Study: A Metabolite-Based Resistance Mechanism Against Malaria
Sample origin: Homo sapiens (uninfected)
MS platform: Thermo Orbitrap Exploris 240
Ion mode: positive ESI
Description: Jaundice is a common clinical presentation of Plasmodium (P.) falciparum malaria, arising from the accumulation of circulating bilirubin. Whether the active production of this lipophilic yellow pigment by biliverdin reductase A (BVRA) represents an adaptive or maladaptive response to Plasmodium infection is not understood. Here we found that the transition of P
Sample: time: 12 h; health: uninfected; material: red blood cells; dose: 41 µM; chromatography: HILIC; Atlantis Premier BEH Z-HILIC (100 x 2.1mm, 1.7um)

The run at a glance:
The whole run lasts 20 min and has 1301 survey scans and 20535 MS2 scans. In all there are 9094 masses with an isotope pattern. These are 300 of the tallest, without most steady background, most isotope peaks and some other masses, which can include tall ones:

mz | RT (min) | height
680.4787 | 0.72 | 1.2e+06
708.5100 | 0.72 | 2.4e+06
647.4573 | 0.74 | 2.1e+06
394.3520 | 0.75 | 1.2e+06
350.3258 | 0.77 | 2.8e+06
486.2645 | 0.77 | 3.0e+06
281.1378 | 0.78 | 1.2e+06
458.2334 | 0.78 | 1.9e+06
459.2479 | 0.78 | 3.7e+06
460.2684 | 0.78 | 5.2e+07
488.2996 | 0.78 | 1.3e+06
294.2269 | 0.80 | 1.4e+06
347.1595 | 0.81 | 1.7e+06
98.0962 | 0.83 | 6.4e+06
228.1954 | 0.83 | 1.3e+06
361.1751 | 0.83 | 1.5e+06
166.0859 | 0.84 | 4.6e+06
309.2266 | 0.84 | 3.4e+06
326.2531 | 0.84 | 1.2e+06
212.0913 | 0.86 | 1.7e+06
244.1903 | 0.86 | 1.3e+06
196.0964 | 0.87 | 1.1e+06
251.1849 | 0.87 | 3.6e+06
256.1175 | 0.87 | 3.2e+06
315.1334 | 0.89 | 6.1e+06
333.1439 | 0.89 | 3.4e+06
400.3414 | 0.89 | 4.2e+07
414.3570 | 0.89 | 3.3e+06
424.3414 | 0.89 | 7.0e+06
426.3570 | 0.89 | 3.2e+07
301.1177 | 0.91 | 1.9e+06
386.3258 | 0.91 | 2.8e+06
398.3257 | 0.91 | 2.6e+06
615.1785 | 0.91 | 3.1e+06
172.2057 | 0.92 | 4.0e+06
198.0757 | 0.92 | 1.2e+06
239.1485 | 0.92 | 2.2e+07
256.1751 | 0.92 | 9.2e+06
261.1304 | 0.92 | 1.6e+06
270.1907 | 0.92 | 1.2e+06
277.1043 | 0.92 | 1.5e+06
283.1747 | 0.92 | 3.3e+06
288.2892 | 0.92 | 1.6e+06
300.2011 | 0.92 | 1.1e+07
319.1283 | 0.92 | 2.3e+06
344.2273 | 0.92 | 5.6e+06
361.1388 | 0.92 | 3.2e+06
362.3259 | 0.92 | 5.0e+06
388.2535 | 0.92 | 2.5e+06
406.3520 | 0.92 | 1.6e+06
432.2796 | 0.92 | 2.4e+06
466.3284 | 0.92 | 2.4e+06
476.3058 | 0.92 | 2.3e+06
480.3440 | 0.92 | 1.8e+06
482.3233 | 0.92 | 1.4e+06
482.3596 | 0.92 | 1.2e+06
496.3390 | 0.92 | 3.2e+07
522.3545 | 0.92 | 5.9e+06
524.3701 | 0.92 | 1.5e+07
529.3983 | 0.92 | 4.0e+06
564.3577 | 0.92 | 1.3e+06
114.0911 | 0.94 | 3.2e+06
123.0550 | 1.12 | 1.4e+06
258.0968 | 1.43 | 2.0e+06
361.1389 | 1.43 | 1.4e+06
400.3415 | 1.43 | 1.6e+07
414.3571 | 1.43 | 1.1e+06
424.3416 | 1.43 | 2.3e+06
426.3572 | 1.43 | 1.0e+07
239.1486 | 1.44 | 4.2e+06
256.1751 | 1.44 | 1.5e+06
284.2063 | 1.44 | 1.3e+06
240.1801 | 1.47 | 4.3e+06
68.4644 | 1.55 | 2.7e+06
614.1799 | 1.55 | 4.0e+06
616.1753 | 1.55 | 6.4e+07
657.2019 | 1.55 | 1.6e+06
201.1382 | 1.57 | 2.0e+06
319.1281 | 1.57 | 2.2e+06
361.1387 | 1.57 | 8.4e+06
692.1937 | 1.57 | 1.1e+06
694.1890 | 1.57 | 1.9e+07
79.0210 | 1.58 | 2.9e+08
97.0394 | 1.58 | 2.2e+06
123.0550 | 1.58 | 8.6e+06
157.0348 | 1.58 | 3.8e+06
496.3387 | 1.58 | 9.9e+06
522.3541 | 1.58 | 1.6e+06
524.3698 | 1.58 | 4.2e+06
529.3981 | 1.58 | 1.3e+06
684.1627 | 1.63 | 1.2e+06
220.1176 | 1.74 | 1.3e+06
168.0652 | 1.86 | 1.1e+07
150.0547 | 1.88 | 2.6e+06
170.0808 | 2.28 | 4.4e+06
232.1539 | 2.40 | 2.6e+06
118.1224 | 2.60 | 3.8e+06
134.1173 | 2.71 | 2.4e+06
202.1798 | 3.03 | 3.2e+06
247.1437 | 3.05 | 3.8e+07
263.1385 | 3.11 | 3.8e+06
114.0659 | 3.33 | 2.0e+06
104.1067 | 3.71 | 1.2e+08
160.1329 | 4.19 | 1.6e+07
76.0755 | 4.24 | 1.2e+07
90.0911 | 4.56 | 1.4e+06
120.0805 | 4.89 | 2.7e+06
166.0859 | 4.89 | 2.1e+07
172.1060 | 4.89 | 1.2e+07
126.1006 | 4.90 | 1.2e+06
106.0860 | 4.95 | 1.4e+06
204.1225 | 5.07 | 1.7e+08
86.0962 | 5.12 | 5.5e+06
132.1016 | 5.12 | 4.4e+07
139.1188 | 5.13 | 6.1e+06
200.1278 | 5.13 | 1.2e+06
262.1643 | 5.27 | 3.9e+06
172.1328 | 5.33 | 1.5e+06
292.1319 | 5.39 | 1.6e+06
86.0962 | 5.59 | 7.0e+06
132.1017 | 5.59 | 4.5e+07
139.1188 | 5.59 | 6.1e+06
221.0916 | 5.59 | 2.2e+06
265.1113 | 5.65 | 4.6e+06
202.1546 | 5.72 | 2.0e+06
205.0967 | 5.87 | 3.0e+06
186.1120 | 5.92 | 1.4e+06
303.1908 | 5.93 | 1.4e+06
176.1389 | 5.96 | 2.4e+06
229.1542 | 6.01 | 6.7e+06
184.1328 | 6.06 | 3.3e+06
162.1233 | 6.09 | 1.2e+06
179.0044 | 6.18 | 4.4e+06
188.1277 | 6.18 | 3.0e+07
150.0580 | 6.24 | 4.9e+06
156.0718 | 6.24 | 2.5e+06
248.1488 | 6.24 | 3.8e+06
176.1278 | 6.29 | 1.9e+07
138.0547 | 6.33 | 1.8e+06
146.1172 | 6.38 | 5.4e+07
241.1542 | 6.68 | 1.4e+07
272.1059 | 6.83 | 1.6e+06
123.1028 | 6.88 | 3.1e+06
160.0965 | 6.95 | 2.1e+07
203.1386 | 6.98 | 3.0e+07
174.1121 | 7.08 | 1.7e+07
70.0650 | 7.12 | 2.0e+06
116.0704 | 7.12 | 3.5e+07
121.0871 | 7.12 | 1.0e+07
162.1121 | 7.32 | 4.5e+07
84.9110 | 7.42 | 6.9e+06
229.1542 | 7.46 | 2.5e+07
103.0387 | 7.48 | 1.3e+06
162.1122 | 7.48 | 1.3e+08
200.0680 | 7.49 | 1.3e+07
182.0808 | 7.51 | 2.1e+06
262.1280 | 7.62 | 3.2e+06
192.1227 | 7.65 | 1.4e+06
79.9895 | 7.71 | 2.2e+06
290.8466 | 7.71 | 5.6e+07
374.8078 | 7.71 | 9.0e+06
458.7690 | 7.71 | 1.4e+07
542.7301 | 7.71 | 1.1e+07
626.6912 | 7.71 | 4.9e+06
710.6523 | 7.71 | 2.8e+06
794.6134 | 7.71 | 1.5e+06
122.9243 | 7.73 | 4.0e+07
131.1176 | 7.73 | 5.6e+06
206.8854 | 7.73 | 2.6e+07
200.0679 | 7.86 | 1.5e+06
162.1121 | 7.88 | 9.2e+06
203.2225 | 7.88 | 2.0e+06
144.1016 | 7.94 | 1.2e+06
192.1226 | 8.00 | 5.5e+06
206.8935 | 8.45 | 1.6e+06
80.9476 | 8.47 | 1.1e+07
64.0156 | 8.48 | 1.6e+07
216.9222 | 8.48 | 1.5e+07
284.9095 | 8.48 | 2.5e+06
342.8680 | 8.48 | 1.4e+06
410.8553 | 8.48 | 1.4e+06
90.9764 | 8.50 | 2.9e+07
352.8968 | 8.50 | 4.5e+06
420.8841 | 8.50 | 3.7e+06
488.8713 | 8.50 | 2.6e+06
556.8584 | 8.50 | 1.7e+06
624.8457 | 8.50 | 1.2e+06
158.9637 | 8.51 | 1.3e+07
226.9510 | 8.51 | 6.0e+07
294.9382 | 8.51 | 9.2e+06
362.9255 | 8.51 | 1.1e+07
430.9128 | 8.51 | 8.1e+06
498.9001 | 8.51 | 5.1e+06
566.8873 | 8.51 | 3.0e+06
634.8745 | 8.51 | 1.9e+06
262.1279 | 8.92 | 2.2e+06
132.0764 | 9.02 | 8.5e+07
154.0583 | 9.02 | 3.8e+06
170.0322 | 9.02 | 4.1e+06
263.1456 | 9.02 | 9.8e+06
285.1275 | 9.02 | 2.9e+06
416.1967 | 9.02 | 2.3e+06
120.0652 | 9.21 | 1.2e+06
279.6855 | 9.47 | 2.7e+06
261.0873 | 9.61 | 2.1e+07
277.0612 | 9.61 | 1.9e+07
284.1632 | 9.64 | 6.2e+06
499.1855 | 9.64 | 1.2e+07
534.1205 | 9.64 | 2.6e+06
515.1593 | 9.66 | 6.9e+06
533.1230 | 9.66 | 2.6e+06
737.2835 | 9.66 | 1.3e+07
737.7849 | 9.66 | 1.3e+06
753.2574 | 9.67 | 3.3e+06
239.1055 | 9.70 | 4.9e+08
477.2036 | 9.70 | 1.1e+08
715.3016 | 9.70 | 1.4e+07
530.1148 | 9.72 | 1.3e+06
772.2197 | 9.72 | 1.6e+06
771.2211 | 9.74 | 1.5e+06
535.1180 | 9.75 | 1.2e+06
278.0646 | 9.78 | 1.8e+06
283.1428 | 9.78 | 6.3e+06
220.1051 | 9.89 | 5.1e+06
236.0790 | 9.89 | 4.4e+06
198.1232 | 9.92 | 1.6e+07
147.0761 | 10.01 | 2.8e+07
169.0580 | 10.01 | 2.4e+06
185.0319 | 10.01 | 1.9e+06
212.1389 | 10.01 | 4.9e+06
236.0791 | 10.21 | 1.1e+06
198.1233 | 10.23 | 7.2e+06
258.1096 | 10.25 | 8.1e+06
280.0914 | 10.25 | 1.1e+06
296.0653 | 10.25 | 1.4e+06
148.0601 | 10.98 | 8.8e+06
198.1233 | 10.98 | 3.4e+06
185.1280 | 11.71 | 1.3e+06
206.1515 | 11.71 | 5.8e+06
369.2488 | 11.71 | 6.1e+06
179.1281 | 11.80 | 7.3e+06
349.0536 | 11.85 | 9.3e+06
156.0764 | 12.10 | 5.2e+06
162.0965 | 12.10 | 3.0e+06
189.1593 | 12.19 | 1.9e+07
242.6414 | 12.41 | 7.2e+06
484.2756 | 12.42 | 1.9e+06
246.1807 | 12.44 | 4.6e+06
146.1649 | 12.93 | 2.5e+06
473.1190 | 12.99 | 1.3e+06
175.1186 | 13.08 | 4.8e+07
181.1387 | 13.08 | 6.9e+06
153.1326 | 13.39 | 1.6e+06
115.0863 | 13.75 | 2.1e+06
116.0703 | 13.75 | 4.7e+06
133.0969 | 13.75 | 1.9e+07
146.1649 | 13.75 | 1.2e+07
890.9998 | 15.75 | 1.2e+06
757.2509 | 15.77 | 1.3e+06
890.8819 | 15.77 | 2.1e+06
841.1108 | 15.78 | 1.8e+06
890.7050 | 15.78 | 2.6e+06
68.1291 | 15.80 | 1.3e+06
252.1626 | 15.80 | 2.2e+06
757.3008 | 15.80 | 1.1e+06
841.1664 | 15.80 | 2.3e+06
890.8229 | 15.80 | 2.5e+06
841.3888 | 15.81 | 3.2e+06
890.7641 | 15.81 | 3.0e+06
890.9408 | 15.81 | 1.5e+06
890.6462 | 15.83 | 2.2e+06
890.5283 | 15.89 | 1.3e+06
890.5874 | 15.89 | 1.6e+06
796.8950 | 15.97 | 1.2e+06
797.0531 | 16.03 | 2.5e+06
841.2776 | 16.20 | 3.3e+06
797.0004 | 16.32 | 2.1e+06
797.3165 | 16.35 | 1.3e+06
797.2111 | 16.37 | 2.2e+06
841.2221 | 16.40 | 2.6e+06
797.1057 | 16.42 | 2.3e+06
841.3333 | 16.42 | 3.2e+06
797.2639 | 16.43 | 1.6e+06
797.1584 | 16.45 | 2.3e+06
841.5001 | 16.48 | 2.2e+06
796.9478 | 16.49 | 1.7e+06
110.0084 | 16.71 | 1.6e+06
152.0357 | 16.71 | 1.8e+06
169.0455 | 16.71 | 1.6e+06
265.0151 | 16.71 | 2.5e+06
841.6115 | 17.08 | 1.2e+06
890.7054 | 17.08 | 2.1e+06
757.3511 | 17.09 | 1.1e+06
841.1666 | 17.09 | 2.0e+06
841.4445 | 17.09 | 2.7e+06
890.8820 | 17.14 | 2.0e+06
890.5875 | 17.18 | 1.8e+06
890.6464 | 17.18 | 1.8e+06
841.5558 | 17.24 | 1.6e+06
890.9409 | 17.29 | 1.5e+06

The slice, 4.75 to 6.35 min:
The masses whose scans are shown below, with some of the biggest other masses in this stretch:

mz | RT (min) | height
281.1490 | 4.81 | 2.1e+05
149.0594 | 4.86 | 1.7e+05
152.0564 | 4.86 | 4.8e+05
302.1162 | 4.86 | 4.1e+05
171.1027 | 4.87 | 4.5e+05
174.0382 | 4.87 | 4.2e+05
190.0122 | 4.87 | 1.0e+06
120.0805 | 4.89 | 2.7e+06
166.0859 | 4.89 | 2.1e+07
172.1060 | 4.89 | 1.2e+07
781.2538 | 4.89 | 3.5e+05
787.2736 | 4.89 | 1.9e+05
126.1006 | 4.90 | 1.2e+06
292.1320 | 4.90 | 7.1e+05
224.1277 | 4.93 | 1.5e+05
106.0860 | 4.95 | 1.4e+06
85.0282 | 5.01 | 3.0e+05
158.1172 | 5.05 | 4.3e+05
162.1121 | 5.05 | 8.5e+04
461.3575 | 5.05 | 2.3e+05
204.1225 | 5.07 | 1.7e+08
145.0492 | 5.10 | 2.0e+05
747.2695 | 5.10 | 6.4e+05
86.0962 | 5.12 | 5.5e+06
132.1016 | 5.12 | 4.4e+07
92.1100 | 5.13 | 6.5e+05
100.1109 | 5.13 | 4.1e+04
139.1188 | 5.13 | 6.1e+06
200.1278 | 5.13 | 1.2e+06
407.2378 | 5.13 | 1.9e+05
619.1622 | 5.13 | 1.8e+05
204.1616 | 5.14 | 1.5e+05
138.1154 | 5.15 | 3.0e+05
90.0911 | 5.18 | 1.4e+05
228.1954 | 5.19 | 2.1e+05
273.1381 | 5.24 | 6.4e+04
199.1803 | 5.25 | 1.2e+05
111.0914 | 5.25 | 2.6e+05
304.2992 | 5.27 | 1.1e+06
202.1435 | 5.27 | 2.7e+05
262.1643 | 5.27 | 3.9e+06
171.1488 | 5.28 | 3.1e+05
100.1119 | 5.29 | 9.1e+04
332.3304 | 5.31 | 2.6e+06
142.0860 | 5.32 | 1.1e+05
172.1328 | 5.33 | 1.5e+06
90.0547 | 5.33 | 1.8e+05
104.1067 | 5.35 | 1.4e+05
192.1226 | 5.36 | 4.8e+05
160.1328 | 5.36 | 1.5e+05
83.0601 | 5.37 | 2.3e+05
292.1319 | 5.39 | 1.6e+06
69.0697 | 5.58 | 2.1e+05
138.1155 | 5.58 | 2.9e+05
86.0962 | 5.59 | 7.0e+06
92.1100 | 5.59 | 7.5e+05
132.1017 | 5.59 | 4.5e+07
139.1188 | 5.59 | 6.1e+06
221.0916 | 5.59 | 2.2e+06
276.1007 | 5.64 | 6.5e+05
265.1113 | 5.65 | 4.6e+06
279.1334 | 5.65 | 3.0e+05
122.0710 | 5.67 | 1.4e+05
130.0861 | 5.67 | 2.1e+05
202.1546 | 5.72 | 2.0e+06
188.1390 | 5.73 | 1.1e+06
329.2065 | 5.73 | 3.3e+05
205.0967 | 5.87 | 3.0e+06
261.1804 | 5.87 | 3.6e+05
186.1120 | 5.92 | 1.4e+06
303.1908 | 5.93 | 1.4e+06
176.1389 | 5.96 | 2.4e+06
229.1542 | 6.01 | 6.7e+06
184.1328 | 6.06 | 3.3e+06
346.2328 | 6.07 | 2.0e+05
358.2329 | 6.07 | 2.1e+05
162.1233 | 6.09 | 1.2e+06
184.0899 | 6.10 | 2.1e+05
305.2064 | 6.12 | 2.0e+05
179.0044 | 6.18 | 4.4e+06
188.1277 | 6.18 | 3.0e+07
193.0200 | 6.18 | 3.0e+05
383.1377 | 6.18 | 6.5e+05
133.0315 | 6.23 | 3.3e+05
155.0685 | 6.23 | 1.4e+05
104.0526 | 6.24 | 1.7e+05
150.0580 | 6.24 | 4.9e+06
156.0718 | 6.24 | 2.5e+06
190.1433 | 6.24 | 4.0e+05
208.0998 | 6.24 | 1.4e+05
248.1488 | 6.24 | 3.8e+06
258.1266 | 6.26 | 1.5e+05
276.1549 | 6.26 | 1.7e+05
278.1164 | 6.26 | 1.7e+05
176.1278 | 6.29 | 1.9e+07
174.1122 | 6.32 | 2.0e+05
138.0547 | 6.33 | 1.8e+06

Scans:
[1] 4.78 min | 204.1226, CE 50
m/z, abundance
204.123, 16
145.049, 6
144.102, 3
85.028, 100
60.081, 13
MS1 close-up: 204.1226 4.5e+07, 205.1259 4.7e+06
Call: Composition C9H18NO4+; not identified further. Class: Carboxylic acids and derivatives.
Assigned peaks:
204.123 = C9H18NO4+ (precursor)
145.049 = C6H9O4+
85.028 = C4H5O2+
60.081 = C3H10N+

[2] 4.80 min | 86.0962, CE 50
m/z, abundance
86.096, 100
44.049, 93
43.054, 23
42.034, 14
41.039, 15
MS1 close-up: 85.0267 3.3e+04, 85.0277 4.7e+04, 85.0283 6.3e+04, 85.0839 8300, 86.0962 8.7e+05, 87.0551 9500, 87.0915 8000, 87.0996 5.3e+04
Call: Composition C5H12N+; not identified further. May be an in-source fragment.
Assigned peaks:
86.096 = C5H12N+ (precursor)
44.049 = C2H6N+
43.054 = C3H7+
42.034 = C2H4N+
41.039 = C3H5+

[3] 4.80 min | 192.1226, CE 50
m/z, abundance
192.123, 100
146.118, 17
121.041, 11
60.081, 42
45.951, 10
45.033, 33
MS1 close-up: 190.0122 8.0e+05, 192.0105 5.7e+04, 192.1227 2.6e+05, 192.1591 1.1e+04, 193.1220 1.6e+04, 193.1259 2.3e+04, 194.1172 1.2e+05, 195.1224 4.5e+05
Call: Composition C8H18NO4+; not identified further.
Assigned peaks:
192.123 = C8H18NO4+ (precursor)
146.118 = C7H16NO2+
60.081 = C3H10N+
45.033 = C2H5O+

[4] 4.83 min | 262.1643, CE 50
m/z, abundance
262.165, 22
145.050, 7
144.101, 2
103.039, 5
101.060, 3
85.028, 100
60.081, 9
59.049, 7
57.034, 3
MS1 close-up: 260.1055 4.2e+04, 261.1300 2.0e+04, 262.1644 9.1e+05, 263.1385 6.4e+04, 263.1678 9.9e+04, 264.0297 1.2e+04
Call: acylcarnitine; CAR 5:0;O; C12H23NO5; [M+H]+. Only the carbons, unsaturation and extra oxygens of the chain are known.
Assigned peaks:
262.165 = C12H24NO5+ (precursor)
145.050 = C6H9O4+
103.039 = C4H7O3+
85.028 = C4H5O2+
60.081 = C3H10N+
59.049 = C3H7O+

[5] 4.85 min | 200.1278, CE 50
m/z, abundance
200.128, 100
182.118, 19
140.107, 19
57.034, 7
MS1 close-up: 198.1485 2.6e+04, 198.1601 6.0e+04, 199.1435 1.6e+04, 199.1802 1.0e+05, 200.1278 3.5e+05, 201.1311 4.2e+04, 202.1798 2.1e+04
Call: Composition C10H18NO3+; not identified further.
Possible structures for C10H17NO3 [M+H]+ (probability):
CC(=O)OC1CCC2C(O)CC1N2C (in silico) (10%)
3-Hydroxy-6-acetoxytropane, CC(=O)OC1CC2CC(O)CC1N2C (3%)
none of these (87%)
Assigned peaks:
200.128 = C10H18NO3+ (precursor)
182.118 = C10H16NO2+
140.107 = C8H14NO+
57.034 = C3H5O+

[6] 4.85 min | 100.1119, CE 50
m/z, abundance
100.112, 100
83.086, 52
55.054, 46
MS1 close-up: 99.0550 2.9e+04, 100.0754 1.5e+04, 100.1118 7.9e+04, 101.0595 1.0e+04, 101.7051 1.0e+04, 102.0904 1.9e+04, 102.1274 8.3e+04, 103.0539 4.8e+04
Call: Composition C6H14N+; not identified further.
Assigned peaks:
100.112 = C6H14N+ (precursor)
83.086 = C6H11+
55.054 = C4H7+

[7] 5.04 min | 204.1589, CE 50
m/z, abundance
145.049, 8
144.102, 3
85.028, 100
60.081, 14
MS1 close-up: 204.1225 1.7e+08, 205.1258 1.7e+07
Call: Composition C10H22NO3+; not identified further.
Assigned peaks:
85.028 = C4H5O2+
60.081 = C3H10N+

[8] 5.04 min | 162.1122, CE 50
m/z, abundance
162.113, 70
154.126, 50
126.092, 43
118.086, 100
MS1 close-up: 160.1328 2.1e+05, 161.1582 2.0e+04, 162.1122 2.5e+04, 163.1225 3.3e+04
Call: Composition C7H16NO3+; not identified further.
Assigned peaks:
162.113 = C7H16NO3+ (precursor)
118.086 = C5H12NO2+

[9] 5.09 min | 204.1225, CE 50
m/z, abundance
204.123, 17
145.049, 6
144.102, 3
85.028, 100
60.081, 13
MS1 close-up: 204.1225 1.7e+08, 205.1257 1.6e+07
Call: Composition C9H18NO4+; not identified further.
Assigned peaks:
204.123 = C9H18NO4+ (precursor)
145.049 = C6H9O4+
85.028 = C4H5O2+
60.081 = C3H10N+

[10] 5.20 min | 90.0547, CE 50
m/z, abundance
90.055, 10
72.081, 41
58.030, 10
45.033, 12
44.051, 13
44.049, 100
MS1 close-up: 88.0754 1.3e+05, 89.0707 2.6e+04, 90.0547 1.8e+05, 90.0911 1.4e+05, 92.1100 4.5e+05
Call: Likely formula C3H7NO2 ([M+H]+, ion C3H8NO2+).
Possible structures for C3H7NO2 [M+H]+ (probability):
Alanine, CC(N)C(=O)O (49%)
Sarcosine, CNCC(=O)O (13%)
none of these (38%)
Assigned peaks:
90.055 = C3H8NO2+ (precursor)
45.033 = C2H5O+
44.049 = C2H6N+

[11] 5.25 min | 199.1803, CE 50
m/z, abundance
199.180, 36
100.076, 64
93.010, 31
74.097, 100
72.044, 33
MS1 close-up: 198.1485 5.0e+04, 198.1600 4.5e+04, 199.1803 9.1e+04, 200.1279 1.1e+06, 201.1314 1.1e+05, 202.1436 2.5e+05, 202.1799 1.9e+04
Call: Likely formula C11H22N2O ([M+H]+, ion C11H23N2O+).
Possible structures for C11H22N2O [M+H]+ (probability):
3-cyclohexyl-1,1-diethylurea, CCN(CC)C(=O)NC1CCCCC1 (20%)
none of these (80%)
Assigned peaks:
199.180 = C11H23N2O+ (precursor)
100.076 = C5H10NO+
74.097 = C4H12N+
72.044 = C3H6NO+

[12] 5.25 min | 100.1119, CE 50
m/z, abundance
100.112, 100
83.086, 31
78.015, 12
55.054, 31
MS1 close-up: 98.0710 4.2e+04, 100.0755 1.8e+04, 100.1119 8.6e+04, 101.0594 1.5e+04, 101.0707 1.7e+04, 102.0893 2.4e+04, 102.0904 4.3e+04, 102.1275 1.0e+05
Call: Composition C6H14N+; not identified further.
Assigned peaks:
100.112 = C6H14N+ (precursor)
83.086 = C6H11+
55.054 = C4H7+

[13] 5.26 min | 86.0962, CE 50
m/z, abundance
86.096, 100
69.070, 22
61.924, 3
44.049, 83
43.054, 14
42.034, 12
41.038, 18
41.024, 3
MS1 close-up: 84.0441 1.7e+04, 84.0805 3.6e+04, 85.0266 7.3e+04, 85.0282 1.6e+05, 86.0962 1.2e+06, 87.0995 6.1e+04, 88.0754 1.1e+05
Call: Composition C5H12N+; not identified further. May be an in-source fragment.
Assigned peaks:
86.096 = C5H12N+ (precursor)
69.070 = C5H9+
44.049 = C2H6N+
43.054 = C3H7+
42.034 = C2H4N+
41.038 = C3H5+

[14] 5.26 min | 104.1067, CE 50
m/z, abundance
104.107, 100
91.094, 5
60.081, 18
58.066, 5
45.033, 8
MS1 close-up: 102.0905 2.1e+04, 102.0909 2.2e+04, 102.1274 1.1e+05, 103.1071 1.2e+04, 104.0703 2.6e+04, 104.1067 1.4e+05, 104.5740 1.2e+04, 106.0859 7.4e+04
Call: Composition C5H14NO+; not identified further. Class: Organonitrogen compounds.
Assigned peaks:
104.107 = C5H14NO+ (precursor)
60.081 = C3H10N+
58.066 = C3H8N+
45.033 = C2H5O+

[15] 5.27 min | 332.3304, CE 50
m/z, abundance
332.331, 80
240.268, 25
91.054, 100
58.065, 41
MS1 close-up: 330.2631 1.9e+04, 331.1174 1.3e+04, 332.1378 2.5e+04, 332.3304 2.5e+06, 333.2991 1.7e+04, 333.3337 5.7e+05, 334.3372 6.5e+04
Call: [M]+ of C23H42N: Benzyl-dimethyl-tetradecylammonium, CCCCCCCCCCCCCC[N+](C)(C)Cc1ccccc1, or an isomer much like it.
Assigned peaks:
332.331 = C23H42N+ (precursor)
240.268 = C16H34N+
91.054 = C7H7+
58.065 = C3H8N+

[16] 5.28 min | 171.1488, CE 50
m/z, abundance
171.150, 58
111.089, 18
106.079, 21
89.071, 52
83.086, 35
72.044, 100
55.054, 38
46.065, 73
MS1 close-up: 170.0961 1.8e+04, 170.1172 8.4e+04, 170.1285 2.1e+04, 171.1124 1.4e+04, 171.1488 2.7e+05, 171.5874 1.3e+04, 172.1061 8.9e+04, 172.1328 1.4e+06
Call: 3-Cyclohexyl-1,1-dimethylurea, CN(C)C(=O)NC1CCCCC1; C9H18N2O, [M+H]+. No standard was run. Class: Organic carbonic acids and derivatives.
Possible structures for C9H18N2O [M+H]+ (probability):
3-Cyclohexyl-1,1-dimethylurea, CN(C)C(=O)NC1CCCCC1 (92%)
none of these (8%)
Assigned peaks:
171.150 = C9H19N2O+ (precursor)
89.071 = C3H9N2O+
83.086 = C6H11+
72.044 = C3H6NO+
55.054 = C4H7+
46.065 = C2H8N+

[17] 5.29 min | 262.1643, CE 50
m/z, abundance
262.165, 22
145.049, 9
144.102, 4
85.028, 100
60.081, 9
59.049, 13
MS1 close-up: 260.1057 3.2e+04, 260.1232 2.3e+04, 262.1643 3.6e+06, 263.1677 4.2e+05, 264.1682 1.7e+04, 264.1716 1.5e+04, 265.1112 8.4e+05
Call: Level 3: CAR 5:0;O | C12H23NO5 | [M+H]+.
Assigned peaks:
262.165 = C12H24NO5+ (precursor)
145.049 = C6H9O4+
144.102 = C7H14NO2+
85.028 = C4H5O2+
60.081 = C3H10N+
59.049 = C3H7O+

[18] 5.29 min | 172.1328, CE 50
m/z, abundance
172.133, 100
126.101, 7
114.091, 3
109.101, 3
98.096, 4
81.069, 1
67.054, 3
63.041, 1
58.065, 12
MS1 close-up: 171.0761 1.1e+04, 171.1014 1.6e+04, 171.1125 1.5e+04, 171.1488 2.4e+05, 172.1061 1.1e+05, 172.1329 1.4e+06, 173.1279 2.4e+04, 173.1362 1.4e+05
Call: Composition C9H18NO2+; not identified further.
Assigned peaks:
172.133 = C9H18NO2+ (precursor)
114.091 = C6H12NO+
109.101 = C8H13+
98.096 = C6H12N+
81.069 = C6H9+
67.054 = C5H7+
58.065 = C3H8N+

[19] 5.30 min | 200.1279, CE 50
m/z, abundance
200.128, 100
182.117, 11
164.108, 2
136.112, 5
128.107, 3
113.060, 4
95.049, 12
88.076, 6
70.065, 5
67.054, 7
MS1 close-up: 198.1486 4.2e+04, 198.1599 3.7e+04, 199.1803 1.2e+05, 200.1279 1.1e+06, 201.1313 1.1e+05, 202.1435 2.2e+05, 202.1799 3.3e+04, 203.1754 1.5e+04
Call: Likely formula C10H17NO3 ([M+H]+, ion C10H18NO3+).
Assigned peaks:
200.128 = C10H18NO3+ (precursor)
182.117 = C10H16NO2+
136.112 = C9H14N+
128.107 = C7H14NO+
113.060 = C6H9O2+
95.049 = C6H7O+
88.076 = C4H10NO+
70.065 = C4H8N+
67.054 = C5H7+

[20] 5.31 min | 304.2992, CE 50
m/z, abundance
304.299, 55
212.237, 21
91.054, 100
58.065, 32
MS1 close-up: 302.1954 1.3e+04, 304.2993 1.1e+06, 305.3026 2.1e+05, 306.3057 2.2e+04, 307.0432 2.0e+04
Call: Composition C21H38N+; not identified further. Class: Benzene and substituted derivatives.
Assigned peaks:
304.299 = C21H38N+ (precursor)
212.237 = C14H30N+
91.054 = C7H7+
58.065 = C3H8N+

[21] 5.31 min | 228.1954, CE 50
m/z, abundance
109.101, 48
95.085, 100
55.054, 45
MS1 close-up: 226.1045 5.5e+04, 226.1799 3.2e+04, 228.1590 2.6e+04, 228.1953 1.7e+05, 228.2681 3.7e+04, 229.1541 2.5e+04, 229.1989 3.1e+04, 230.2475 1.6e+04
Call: Composition C13H26NO2+; not identified further.
Assigned peaks:
109.101 = C8H13+
95.085 = C7H11+
55.054 = C4H7+

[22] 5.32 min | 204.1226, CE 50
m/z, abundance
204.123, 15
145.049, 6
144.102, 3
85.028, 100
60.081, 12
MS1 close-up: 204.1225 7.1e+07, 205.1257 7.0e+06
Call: [M+H]+, C9H17NO4, CC(=O)OC(CC(=O)[O-])C[N+](C)(C)C, Acetylcarnitine [level 2] Shorthand CAR 2:0.
Assigned peaks:
204.123 = C9H18NO4+ (precursor)
145.049 = C6H9O4+
144.102 = C7H14NO2+
85.028 = C4H5O2+ acylcarnitine marker
60.081 = C3H10N+ protonated trimethylamine

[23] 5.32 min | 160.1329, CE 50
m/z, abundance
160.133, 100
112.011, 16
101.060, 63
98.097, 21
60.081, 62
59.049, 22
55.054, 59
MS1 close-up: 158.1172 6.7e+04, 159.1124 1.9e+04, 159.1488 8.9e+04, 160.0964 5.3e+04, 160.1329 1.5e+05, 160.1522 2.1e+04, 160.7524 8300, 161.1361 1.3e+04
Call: Composition C8H18NO2+; not identified further.
Assigned peaks:
160.133 = C8H18NO2+ (precursor)
101.060 = C5H9O2+
98.097 = C6H12N+
60.081 = C3H10N+
59.049 = C3H7O+
55.054 = C4H7+

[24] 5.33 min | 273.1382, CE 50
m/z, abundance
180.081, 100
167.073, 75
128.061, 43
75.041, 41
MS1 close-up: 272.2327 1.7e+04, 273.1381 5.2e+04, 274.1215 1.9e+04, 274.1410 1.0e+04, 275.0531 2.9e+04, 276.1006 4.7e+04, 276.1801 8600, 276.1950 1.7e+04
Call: Composition C19H17N2+; not identified further.
Possible structures for C19H16N2 [M+H]+ (probability):
N=C1C=CC(=C(c2ccccc2)c2ccc(N)cc2)C=C1 (40%)
none of these (60%)
Assigned peaks:
180.081 = C13H10N+
167.073 = C12H9N+•
128.061 = C10H8+•

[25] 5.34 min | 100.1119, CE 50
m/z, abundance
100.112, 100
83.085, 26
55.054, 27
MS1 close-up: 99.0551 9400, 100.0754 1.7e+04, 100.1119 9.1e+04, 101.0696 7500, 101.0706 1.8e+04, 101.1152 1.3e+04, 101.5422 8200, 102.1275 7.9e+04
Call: Composition C6H14N+; not identified further.
Assigned peaks:
100.112 = C6H14N+ (precursor)
83.085 = C6H11+
55.054 = C4H7+

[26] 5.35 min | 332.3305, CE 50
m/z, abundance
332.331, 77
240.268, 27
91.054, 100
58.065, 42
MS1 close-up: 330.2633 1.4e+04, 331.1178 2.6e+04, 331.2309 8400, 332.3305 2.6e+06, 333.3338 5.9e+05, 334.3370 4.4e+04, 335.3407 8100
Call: [M]+ of C23H42N: Benzyl-dimethyl-tetradecylammonium, CCCCCCCCCCCCCC[N+](C)(C)Cc1ccccc1, or an isomer much like it.
Assigned peaks:
332.331 = C23H42N+ (precursor)
240.268 = C16H34N+
91.054 = C7H7+
58.065 = C3H8N+

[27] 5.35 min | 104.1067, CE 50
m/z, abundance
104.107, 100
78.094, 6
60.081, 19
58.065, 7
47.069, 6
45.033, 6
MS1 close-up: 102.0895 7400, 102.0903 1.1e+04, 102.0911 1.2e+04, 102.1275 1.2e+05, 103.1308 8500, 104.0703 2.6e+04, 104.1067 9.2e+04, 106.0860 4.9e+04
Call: Composition C5H14NO+; not identified further. Class: Organonitrogen compounds.
Assigned peaks:
104.107 = C5H14NO+ (precursor)
60.081 = C3H10N+
58.065 = C3H8N+
45.033 = C2H5O+

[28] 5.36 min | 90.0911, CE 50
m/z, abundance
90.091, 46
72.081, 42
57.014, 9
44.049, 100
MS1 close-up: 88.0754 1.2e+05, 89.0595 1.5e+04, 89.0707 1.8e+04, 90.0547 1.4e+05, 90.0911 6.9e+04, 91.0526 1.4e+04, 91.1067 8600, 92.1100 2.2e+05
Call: Likely formula C4H11NO ([M+H]+, ion C4H12NO+).
Possible structures for C4H11NO [M+H]+ (probability):
Dimethylethanolamine, CN(C)CCO (38%)
2-(ethylamino)ethanol, CCNCCO (12%)
3-(methylamino)propan-1-ol, CNCCCO (4%)
none of these (46%)
Assigned peaks:
90.091 = C4H12NO+ (precursor)
72.081 = C4H10N+
44.049 = C2H6N+

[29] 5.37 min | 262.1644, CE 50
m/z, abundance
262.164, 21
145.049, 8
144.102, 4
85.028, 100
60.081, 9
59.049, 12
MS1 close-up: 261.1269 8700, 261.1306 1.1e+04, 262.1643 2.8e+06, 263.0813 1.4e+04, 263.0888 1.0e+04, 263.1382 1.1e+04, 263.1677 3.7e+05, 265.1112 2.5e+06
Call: Level 3: CAR 5:0;O | C12H23NO5 | [M+H]+. The places of the oxygens and of any double bond are not determined.
Assigned peaks:
262.164 = C12H24NO5+ (precursor)
145.049 = C6H9O4+
85.028 = C4H5O2+
60.081 = C3H10N+
59.049 = C3H7O+

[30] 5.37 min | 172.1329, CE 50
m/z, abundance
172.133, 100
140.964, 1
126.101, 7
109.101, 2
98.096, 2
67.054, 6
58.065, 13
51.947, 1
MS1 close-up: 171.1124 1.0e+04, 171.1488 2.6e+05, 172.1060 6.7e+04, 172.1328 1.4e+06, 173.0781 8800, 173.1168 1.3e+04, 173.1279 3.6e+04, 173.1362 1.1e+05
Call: Composition C9H18NO2+; not identified further.
Assigned peaks:
172.133 = C9H18NO2+ (precursor)
109.101 = C8H13+
98.096 = C6H12N+
67.054 = C5H7+
58.065 = C3H8N+

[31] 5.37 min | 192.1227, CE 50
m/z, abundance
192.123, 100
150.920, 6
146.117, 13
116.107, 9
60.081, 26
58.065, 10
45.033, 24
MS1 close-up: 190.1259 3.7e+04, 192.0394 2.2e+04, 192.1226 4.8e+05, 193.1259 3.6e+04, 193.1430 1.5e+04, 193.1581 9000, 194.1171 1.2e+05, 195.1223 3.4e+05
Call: Composition C8H18NO4+; not identified further.
Assigned peaks:
192.123 = C8H18NO4+ (precursor)
146.117 = C7H16NO2+
116.107 = C6H14NO+
60.081 = C3H10N+
58.065 = C3H8N+
45.033 = C2H5O+

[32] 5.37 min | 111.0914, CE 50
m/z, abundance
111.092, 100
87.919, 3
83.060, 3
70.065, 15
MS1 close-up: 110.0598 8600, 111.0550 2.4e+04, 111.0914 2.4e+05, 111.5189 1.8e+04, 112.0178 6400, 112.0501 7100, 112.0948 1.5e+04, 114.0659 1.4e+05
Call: Composition C6H11N2+; not identified further.
Assigned peaks:
111.092 = C6H11N2+ (precursor)
83.060 = C4H7N2+
70.065 = C4H8N+

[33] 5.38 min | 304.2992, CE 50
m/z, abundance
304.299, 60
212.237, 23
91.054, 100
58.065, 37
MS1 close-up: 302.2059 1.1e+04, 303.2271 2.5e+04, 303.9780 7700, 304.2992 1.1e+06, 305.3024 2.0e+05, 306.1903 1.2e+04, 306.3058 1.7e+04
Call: Composition C21H38N+; not identified further.
Assigned peaks:
304.299 = C21H38N+ (precursor)
212.237 = C14H30N+
91.054 = C7H7+
58.065 = C3H8N+

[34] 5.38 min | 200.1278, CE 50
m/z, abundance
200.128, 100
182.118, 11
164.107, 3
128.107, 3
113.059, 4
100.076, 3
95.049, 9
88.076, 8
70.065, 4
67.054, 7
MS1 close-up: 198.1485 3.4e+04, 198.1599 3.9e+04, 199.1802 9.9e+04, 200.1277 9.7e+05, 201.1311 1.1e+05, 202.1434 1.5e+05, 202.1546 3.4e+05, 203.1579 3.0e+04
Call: Composition C10H18NO3+; not identified further.
Assigned peaks:
200.128 = C10H18NO3+ (precursor)
182.118 = C10H16NO2+
164.107 = C10H14NO+
128.107 = C7H14NO+
113.059 = C6H9O2+
100.076 = C5H10NO+
95.049 = C6H7O+
88.076 = C4H10NO+
70.065 = C4H8N+
67.054 = C5H7+

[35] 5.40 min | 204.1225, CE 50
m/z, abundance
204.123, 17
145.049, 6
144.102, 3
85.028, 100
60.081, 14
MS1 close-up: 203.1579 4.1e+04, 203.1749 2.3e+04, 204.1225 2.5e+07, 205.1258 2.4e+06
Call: Composition C9H18NO4+; not identified further.
Assigned peaks:
204.123 = C9H18NO4+ (precursor)
145.049 = C6H9O4+
85.028 = C4H5O2+
60.081 = C3H10N+

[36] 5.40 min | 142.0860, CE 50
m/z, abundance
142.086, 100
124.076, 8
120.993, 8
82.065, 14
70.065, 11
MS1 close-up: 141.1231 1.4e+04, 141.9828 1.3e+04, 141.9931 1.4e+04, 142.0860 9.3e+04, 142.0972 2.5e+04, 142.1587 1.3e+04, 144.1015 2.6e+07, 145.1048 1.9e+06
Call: Composition C7H12NO2+; not identified further.
Possible structures for C7H11NO2 [M+H]+ (probability):
3-oxa-9-azabicyclo[3.3.1]nonan-7-one, O=C1CC2COCC(C1)N2 (6%)
CC(=O)C1=CCC(O)CN1 (in silico) (4%)
none of these (90%)
Assigned peaks:
142.086 = C7H12NO2+ (precursor)
124.076 = C7H10NO+
82.065 = C5H8N+
70.065 = C4H8N+

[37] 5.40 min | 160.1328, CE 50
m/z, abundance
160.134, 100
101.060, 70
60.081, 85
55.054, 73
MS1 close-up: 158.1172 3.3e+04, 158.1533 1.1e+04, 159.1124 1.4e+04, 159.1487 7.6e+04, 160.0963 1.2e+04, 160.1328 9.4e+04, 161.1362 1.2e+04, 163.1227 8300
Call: Composition C8H18NO2+; not identified further.
Assigned peaks:
160.134 = C8H18NO2+ (precursor)
101.060 = C5H9O2+
60.081 = C3H10N+
55.054 = C4H7+

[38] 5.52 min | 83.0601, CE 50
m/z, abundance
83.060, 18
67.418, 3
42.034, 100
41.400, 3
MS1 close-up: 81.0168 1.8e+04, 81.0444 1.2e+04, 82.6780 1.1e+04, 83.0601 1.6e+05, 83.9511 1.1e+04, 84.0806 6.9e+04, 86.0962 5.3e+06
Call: Composition C4H7N2+; not identified further. A better scan would help confirm this.
Assigned peaks:
83.060 = C4H7N2+ (precursor)
42.034 = C2H4N+

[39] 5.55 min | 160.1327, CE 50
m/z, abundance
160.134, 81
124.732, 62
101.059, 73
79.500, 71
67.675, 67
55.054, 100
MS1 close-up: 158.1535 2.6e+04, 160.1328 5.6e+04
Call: Composition C8H18NO2+; not identified further.

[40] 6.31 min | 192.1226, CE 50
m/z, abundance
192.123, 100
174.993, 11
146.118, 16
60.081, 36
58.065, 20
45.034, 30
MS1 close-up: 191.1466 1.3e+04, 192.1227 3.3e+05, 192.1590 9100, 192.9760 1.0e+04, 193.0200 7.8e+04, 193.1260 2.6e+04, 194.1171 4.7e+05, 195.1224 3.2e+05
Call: Composition C8H18NO4+; not identified further.
Assigned peaks:
192.123 = C8H18NO4+ (precursor)
146.118 = C7H16NO2+
60.081 = C3H10N+
58.065 = C3H8N+
45.034 = C2H5O+

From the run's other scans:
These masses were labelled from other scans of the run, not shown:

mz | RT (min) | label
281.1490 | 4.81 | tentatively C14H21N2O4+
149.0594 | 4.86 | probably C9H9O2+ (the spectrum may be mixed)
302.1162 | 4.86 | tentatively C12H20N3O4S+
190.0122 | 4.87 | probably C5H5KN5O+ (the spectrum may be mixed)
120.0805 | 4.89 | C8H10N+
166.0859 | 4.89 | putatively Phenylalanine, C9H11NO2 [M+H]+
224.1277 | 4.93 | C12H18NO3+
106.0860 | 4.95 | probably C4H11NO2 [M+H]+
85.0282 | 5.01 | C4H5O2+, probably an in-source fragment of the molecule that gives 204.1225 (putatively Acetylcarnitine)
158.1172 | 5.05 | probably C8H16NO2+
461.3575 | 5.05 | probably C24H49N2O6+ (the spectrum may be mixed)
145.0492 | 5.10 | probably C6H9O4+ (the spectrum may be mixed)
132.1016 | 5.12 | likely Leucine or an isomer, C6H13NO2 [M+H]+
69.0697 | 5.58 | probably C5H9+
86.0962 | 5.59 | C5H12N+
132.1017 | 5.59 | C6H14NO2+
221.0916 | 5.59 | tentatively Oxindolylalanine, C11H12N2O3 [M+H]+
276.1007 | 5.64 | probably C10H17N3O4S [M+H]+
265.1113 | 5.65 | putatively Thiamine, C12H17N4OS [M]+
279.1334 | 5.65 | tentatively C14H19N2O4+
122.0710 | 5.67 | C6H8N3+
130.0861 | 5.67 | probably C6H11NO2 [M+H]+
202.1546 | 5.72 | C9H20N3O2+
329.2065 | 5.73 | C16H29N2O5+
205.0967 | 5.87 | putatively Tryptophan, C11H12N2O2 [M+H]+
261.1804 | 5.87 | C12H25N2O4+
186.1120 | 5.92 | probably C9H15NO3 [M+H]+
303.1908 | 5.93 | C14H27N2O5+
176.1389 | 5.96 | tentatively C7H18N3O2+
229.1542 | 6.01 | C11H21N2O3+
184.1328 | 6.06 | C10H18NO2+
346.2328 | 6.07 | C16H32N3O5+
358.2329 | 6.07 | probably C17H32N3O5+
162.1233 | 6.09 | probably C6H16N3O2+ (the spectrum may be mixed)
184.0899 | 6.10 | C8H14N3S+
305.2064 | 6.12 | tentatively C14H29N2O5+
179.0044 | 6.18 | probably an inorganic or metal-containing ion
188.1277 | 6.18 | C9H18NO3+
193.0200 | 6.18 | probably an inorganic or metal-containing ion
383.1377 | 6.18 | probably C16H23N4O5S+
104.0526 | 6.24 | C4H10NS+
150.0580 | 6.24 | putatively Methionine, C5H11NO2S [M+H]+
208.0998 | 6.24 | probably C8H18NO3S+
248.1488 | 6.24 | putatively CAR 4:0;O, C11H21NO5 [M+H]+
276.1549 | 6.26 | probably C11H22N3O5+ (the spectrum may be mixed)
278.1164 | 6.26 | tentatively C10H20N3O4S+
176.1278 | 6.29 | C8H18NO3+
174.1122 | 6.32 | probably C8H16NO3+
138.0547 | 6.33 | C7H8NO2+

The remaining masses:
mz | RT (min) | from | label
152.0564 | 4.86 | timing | probably [M+H]+ of the molecule that gives 190.0122 (C5H5N5O)
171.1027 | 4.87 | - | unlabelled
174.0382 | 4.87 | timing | probably [M+Na]+ of the molecule that gives 190.0122 (C5H5N5O)
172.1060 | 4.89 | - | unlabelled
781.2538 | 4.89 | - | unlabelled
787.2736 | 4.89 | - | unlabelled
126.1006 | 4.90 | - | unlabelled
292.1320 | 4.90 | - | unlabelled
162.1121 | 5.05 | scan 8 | C7H16NO3+
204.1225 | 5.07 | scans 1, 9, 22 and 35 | putatively Acetylcarnitine, C9H17NO4 [M+H]+
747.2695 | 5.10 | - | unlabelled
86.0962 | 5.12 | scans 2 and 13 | C5H12N+
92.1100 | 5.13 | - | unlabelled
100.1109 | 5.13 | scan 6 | C6H14N+
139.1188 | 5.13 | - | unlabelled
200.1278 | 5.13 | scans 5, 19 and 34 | probably C10H17NO3 [M+H]+
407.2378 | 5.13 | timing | probably [2M+H]+ of the molecule that gives 204.1225 (putatively Acetylcarnitine)
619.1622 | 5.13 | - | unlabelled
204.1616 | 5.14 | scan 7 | C10H22NO3+
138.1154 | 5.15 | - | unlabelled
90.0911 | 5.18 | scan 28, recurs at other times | probably C4H11NO [M+H]+ (perhaps background, or a peak's tail)
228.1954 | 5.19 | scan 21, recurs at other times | C13H26NO2+ (perhaps background, or a peak's tail)
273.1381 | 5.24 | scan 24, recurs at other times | C19H17N2+ (perhaps background, or a peak's tail)
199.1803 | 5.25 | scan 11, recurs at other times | probably C11H22N2O [M+H]+ (perhaps background, or a peak's tail)
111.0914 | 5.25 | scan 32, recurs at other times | C6H11N2+ (perhaps background, or a peak's tail)
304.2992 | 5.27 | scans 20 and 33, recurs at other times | C21H38N+ (perhaps background, or a peak's tail)
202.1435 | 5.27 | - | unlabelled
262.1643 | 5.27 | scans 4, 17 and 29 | CAR 5:0;O, C12H23NO5 [M+H]+
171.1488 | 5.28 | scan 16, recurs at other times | 3-Cyclohexyl-1,1-dimethylurea, C9H18N2O [M+H]+ (perhaps background, or a peak's tail)
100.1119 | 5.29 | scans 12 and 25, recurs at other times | C6H14N+ (perhaps background, or a peak's tail)
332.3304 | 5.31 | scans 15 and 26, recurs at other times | Benzyl-dimethyl-tetradecylammonium or an isomer, C23H42N [M]+, usually a lab contaminant (perhaps background, or a peak's tail)
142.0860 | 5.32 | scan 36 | C7H12NO2+
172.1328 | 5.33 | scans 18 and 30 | C9H18NO2+
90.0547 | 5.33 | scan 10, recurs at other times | probably C3H7NO2 [M+H]+ (perhaps background, or a peak's tail)
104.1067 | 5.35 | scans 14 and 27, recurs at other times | C5H14NO+ (perhaps background, or a peak's tail)
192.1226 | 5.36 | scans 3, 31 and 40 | C8H18NO4+
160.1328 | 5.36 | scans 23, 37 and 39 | C8H18NO2+
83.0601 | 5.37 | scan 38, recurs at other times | probably C4H7N2+ (perhaps background, or a peak's tail)
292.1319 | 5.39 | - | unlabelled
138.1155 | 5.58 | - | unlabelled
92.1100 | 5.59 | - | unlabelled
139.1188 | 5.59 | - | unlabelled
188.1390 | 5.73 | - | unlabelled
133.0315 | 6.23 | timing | probably [M+H-NH3]+ of the molecule that gives 150.0580 (putatively Methionine)
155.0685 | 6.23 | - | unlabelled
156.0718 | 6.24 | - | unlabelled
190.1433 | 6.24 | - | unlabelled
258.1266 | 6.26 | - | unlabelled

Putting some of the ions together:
- At 4.87 min, 3 masses probably come from one molecule, C5H5N5O: 190.0122 [M+K]+, 152.0564 [M+H]+ and 174.0382 [M+Na]+.
- At 5.07 min, 3 masses probably come from one molecule, putatively Acetylcarnitine (C9H17NO4): 204.1225 [M+H]+, 407.2378 [2M+H]+ and 85.0282 fragment.
- At 6.24 min, 2 masses probably come from one molecule, putatively Methionine (C5H11NO2S): 150.0580 [M+H]+ and 133.0315 [M+H-NH3]+.